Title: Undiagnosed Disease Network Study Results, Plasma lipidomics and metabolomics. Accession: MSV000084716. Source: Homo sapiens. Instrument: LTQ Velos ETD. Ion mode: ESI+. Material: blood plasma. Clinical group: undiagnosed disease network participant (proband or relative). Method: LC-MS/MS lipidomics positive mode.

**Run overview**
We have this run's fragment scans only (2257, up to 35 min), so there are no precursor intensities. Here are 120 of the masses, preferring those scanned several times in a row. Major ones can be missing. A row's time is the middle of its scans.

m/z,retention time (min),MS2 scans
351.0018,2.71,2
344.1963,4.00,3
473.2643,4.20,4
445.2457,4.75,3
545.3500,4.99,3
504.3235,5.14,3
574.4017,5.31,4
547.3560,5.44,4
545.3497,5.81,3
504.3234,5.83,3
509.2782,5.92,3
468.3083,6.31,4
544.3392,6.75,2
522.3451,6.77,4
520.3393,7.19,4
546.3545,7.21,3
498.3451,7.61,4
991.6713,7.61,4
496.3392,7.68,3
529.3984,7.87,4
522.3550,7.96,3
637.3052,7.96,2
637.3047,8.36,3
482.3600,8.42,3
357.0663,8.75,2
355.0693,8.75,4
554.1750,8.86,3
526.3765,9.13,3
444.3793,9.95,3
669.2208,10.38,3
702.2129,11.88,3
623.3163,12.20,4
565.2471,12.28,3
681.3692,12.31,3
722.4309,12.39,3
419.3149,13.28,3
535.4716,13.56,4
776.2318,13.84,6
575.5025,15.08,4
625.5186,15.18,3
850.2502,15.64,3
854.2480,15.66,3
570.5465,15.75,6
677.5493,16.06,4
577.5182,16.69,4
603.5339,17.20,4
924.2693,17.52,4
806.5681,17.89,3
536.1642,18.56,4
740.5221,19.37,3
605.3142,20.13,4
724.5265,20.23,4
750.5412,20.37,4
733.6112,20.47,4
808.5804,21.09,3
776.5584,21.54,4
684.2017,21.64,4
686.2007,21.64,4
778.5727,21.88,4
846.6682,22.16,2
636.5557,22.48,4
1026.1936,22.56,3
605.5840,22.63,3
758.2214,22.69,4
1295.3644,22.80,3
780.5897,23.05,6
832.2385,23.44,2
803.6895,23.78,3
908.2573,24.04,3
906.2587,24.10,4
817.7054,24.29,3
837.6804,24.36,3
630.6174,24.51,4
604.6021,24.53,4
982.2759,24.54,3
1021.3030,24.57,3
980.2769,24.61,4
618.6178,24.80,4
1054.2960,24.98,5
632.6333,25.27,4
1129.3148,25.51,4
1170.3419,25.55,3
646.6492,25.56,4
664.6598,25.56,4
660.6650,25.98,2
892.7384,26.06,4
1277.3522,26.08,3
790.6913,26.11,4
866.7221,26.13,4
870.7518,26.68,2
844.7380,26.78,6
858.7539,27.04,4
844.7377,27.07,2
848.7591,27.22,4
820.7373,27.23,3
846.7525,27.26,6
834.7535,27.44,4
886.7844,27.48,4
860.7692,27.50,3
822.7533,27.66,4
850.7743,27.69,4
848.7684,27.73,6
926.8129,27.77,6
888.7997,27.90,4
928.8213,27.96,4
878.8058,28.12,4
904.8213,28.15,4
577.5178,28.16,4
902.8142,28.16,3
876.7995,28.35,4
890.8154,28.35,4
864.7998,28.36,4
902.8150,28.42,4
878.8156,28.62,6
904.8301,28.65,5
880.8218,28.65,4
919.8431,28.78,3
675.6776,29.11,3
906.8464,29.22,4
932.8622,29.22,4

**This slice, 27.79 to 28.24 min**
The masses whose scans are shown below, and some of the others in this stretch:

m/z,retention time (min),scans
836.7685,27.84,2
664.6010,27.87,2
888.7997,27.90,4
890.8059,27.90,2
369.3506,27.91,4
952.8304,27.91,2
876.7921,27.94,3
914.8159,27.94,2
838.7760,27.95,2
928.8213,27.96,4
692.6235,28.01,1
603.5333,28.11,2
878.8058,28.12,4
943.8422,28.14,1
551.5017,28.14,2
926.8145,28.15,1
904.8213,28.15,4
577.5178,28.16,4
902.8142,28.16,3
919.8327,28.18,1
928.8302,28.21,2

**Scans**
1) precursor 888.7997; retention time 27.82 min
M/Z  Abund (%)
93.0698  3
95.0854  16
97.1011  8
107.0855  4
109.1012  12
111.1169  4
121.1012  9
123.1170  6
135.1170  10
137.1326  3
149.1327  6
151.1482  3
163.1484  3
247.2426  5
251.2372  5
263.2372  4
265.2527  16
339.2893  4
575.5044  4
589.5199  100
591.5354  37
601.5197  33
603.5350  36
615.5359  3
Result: Lipid: TG 53:3 (C56H102O6, [M+NH4]+).
Fragment ions: m/z 603.5350 C39H71O4+; m/z 601.5197 C39H69O4+; m/z 591.5354 C38H71O4+; m/z 589.5199 C38H69O4+; m/z 575.5044 C37H67O4+; m/z 339.2893 C21H39O3+; m/z 265.2527 C18H33O+; m/z 263.2372 C18H31O+; m/z 251.2372 C17H31O+; m/z 247.2426 C18H31+; m/z 149.1327 C11H17+; m/z 135.1170 C10H15+; m/z 123.1170 C9H15+; m/z 121.1012 C9H13+; m/z 111.1169 C8H15+; m/z 109.1012 C8H13+; m/z 97.1011 C7H13+; m/z 95.0854 C7H11+

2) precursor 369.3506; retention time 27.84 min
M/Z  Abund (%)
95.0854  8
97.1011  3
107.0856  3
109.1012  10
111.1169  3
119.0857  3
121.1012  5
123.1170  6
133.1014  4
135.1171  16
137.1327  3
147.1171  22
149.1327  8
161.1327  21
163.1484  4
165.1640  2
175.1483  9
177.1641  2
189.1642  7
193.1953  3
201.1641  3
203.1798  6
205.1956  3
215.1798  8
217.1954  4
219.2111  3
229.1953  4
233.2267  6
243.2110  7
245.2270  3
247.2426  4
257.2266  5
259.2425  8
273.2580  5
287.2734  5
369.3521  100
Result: Ion formula C27H45+; adduct and structure open. Likely class: Steroids and steroid derivatives.
Fragment ions: m/z 369.3521 precursor; m/z 287.2734 C21H35+ (loss of C6H10); m/z 273.2580 C20H33+ (loss of C7H12); m/z 259.2425 C19H31+ (loss of C8H14); m/z 257.2266 C19H29+ (loss of C8H16); m/z 247.2426 C18H31+ (loss of C9H14); m/z 245.2270 C18H29+ (loss of C9H16); m/z 243.2110 C18H27+ (loss of C9H18); m/z 233.2267 C17H29+ (loss of C10H16); m/z 229.1953 C17H25+ (loss of C10H20); m/z 219.2111 C16H27+ (loss of C11H18); m/z 217.1954 C16H25+ (loss of C11H20); m/z 215.1798 C16H23+ (loss of C11H22); m/z 205.1956 C15H25+ (loss of C12H20); m/z 203.1798 C15H23+ (loss of C12H22); m/z 201.1641 C15H21+ (loss of C12H24); m/z 193.1953 C14H25+ (loss of C13H20); m/z 189.1642 C14H21+ (loss of C13H24); m/z 177.1641 C13H21+ (loss of C14H24); m/z 175.1483 C13H19+ (loss of C14H26); m/z 165.1640 C12H21+; m/z 163.1484 C12H19+; m/z 161.1327 C12H17+; m/z 149.1327 C11H17+; m/z 147.1171 C11H15+; m/z 137.1327 C10H17+; m/z 135.1171 C10H15+; m/z 133.1014 C10H13+; m/z 123.1170 C9H15+; m/z 121.1012 C9H13+; m/z 119.0857 C9H11+; m/z 111.1169 C8H15+; m/z 109.1012 C8H13+; m/z 107.0856 C8H11+; m/z 97.1011 C7H13+; m/z 95.0854 C7H11+

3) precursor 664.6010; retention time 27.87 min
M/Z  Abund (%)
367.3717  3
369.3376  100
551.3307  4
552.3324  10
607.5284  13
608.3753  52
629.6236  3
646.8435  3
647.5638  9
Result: Ion formula probably C45H78NO2+. This scan alone may not settle the call.

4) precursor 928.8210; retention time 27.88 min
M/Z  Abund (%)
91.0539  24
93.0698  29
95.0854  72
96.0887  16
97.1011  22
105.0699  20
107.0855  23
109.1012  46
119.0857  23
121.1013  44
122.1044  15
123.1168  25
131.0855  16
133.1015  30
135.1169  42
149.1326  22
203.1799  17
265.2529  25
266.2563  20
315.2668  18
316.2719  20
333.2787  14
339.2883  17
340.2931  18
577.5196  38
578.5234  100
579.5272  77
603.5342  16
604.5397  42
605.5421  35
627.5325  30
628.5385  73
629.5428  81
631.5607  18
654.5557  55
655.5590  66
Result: Ion formula C59H108NO6+; adduct and structure open. The selected precursor is its M+2 isotope peak.

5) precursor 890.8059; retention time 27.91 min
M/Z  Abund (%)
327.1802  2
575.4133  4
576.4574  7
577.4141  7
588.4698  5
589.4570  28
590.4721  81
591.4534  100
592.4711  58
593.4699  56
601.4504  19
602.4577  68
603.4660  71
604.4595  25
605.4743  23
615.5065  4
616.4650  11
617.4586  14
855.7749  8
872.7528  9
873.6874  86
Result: Ion formula probably C56H106NO6+. The selected precursor is its M+2 isotope peak.

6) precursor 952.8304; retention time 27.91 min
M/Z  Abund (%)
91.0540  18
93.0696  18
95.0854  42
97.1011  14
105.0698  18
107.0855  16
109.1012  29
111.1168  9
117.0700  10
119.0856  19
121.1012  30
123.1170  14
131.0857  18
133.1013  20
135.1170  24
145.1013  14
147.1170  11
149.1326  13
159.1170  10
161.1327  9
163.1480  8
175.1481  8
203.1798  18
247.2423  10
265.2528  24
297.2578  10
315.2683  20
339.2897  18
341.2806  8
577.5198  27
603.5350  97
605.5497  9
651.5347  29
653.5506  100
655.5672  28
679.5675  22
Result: [M+NH4]+ of TG 58:6, C61H106O6 (rule-based lipid annotation).
Fragment ions: m/z 679.5675 C45H75O4+; m/z 655.5672 C43H75O4+; m/z 653.5506 C43H73O4+; m/z 651.5347 C43H71O4+; m/z 605.5497 C39H73O4+; m/z 603.5350 C39H71O4+; m/z 577.5198 C37H69O4+; m/z 339.2897 C21H39O3+; m/z 315.2683 C22H35O+; m/z 297.2578 C22H33+; m/z 265.2528 C18H33O+; m/z 247.2423 C18H31+; m/z 203.1798 C15H23+; m/z 175.1481 C13H19+; m/z 163.1480 C12H19+; m/z 161.1327 C12H17+; m/z 159.1170 C12H15+; m/z 149.1326 C11H17+; m/z 147.1170 C11H15+; m/z 145.1013 C11H13+; m/z 135.1170 C10H15+; m/z 133.1013 C10H13+; m/z 131.0857 C10H11+; m/z 123.1170 C9H15+; m/z 121.1012 C9H13+; m/z 119.0856 C9H11+; m/z 117.0700 C9H9+; m/z 111.1168 C8H15+; m/z 109.1012 C8H13+; m/z 107.0855 C8H11+; m/z 105.0698 C8H9+; m/z 97.1011 C7H13+; m/z 95.0854 C7H11+; m/z 93.0696 C7H9+; m/z 91.0540 C7H7+

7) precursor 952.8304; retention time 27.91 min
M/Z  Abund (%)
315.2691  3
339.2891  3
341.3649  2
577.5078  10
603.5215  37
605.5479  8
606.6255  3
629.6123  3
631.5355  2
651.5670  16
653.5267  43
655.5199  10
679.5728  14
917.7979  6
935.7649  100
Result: Ion formula C61H110NO6+; adduct and structure open. This scan alone may not settle the call. Some main peaks are unassigned, so the spectrum may be mixed.

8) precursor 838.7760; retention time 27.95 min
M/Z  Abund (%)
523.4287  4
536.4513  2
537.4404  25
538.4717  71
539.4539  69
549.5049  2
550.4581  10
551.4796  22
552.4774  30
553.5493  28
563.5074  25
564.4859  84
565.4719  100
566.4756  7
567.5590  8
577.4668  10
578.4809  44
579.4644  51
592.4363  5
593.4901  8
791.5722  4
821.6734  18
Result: Ion formula probably C52H102NO6+. The selected precursor is its M+2 isotope peak.

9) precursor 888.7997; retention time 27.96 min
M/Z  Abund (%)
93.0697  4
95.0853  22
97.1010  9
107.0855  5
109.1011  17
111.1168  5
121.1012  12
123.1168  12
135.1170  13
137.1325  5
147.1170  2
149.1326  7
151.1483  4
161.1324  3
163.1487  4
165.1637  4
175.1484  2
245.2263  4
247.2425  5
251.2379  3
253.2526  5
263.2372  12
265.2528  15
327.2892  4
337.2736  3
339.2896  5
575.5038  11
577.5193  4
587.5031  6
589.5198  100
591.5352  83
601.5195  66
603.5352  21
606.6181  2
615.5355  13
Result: triacylglycerol; TG 53:3; C56H102O6; [M+NH4]+.
Fragment ions: m/z 615.5355 C40H71O4+; m/z 603.5352 C39H71O4+; m/z 601.5195 C39H69O4+; m/z 591.5352 C38H71O4+; m/z 589.5198 C38H69O4+; m/z 587.5031 C38H67O4+; m/z 575.5038 C37H67O4+; m/z 339.2896 C21H39O3+; m/z 265.2528 C18H33O+; m/z 263.2372 C18H31O+; m/z 253.2526 C17H33O+; m/z 247.2425 C18H31+; m/z 163.1487 C12H19+; m/z 149.1326 C11H17+; m/z 137.1325 C10H17+; m/z 135.1170 C10H15+; m/z 123.1168 C9H15+; m/z 121.1012 C9H13+; m/z 111.1168 C8H15+; m/z 109.1011 C8H13+; m/z 107.0855 C8H11+; m/z 97.1010 C7H13+; m/z 95.0853 C7H11+; m/z 93.0697 C7H9+

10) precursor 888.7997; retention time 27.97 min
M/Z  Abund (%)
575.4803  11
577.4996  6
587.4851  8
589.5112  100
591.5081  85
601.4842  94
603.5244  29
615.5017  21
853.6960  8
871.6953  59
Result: Ion formula C56H106NO6+; adduct and structure open. This scan alone may not settle the call. Some main peaks are unassigned, so the spectrum may be mixed.

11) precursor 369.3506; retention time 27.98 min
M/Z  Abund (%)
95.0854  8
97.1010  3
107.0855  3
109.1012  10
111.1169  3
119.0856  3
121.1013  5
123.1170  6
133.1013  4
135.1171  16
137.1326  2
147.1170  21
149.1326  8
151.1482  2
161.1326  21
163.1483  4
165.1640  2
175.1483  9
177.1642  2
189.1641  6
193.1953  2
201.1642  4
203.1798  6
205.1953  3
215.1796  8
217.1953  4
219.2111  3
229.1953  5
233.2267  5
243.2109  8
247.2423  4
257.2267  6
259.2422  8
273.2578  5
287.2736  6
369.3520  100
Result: Ion formula C27H45+; adduct and structure open. Likely class: Steroids and steroid derivatives.
Fragment ions: m/z 369.3520 precursor; m/z 287.2736 C21H35+ (loss of C6H10); m/z 273.2578 C20H33+ (loss of C7H12); m/z 259.2422 C19H31+ (loss of C8H14); m/z 257.2267 C19H29+ (loss of C8H16); m/z 247.2423 C18H31+ (loss of C9H14); m/z 243.2109 C18H27+ (loss of C9H18); m/z 233.2267 C17H29+ (loss of C10H16); m/z 229.1953 C17H25+ (loss of C10H20); m/z 219.2111 C16H27+ (loss of C11H18); m/z 217.1953 C16H25+ (loss of C11H20); m/z 215.1796 C16H23+ (loss of C11H22); m/z 205.1953 C15H25+ (loss of C12H20); m/z 203.1798 C15H23+ (loss of C12H22); m/z 201.1642 C15H21+ (loss of C12H24); m/z 193.1953 C14H25+ (loss of C13H20); m/z 189.1641 C14H21+ (loss of C13H24); m/z 177.1642 C13H21+ (loss of C14H24); m/z 175.1483 C13H19+ (loss of C14H26); m/z 165.1640 C12H21+; m/z 163.1483 C12H19+; m/z 161.1326 C12H17+; m/z 151.1482 C11H19+; m/z 149.1326 C11H17+; m/z 147.1170 C11H15+; m/z 137.1326 C10H17+; m/z 135.1171 C10H15+; m/z 133.1013 C10H13+; m/z 123.1170 C9H15+; m/z 121.1013 C9H13+; m/z 119.0856 C9H11+; m/z 111.1169 C8H15+; m/z 109.1012 C8H13+; m/z 107.0855 C8H11+; m/z 97.1010 C7H13+; m/z 95.0854 C7H11+

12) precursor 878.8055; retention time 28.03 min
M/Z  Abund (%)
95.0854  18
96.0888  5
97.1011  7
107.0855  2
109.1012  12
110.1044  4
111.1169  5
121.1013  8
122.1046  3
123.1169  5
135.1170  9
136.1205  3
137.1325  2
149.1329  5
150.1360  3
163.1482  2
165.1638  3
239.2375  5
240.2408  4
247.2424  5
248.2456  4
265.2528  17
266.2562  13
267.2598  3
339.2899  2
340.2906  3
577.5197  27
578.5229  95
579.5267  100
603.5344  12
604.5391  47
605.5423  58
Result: Ion formula probably C55H106NO6+. The selected precursor is its M+2 isotope peak.

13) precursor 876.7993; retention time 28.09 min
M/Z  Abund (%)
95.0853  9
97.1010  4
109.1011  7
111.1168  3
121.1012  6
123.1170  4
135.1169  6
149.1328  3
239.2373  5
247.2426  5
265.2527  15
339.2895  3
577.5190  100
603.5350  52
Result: Level 3: TG 52:2 | C55H102O6 | [M+NH4]+.
Fragment ions: m/z 603.5350 C39H71O4+; m/z 577.5190 C37H69O4+; m/z 265.2527 C18H33O+; m/z 247.2426 C18H31+; m/z 239.2373 C16H31O+; m/z 135.1169 C10H15+; m/z 121.1012 C9H13+; m/z 109.1011 C8H13+; m/z 95.0853 C7H11+

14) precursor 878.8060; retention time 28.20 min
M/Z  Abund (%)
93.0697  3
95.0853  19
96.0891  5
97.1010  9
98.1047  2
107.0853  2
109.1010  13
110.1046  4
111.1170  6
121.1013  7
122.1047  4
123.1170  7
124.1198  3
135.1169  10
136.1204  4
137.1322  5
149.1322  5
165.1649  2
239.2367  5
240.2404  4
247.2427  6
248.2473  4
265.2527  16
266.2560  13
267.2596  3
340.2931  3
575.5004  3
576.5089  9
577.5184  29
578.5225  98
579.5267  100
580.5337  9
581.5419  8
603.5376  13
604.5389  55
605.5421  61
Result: Ion formula probably C55H106NO6+. The selected precursor is its M+2 isotope peak.

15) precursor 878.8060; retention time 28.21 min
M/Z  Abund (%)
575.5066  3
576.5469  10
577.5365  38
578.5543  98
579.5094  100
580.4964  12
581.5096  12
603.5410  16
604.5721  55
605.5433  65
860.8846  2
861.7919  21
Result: Ion formula C55H106NO6+; adduct and structure open. The selected precursor is its M+2 isotope peak.

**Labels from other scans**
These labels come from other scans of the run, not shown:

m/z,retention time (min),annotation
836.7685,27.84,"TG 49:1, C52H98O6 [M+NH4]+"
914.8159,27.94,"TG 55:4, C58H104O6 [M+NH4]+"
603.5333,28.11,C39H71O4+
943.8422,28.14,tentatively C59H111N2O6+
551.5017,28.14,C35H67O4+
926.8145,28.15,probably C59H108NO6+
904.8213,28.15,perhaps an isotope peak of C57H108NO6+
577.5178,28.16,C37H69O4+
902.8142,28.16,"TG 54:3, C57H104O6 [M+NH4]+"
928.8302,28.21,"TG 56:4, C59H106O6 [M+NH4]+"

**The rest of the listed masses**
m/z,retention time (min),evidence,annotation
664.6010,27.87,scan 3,tentatively C45H78NO2+
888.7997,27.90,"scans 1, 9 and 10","TG 53:3, C56H102O6 [M+NH4]+"
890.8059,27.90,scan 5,perhaps an isotope peak of C56H106NO6+
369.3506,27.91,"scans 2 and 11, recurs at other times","C27H45+ (perhaps background, or a peak's tail)"
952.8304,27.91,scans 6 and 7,"TG 58:6, C61H106O6 [M+NH4]+"
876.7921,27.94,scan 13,"TG 52:2, C55H102O6 [M+NH4]+"
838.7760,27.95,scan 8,perhaps an isotope peak of C52H102NO6+
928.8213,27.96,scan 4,perhaps an isotope peak of C59H108NO6+
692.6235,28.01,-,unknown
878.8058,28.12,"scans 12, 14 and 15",perhaps an isotope peak of C55H106NO6+
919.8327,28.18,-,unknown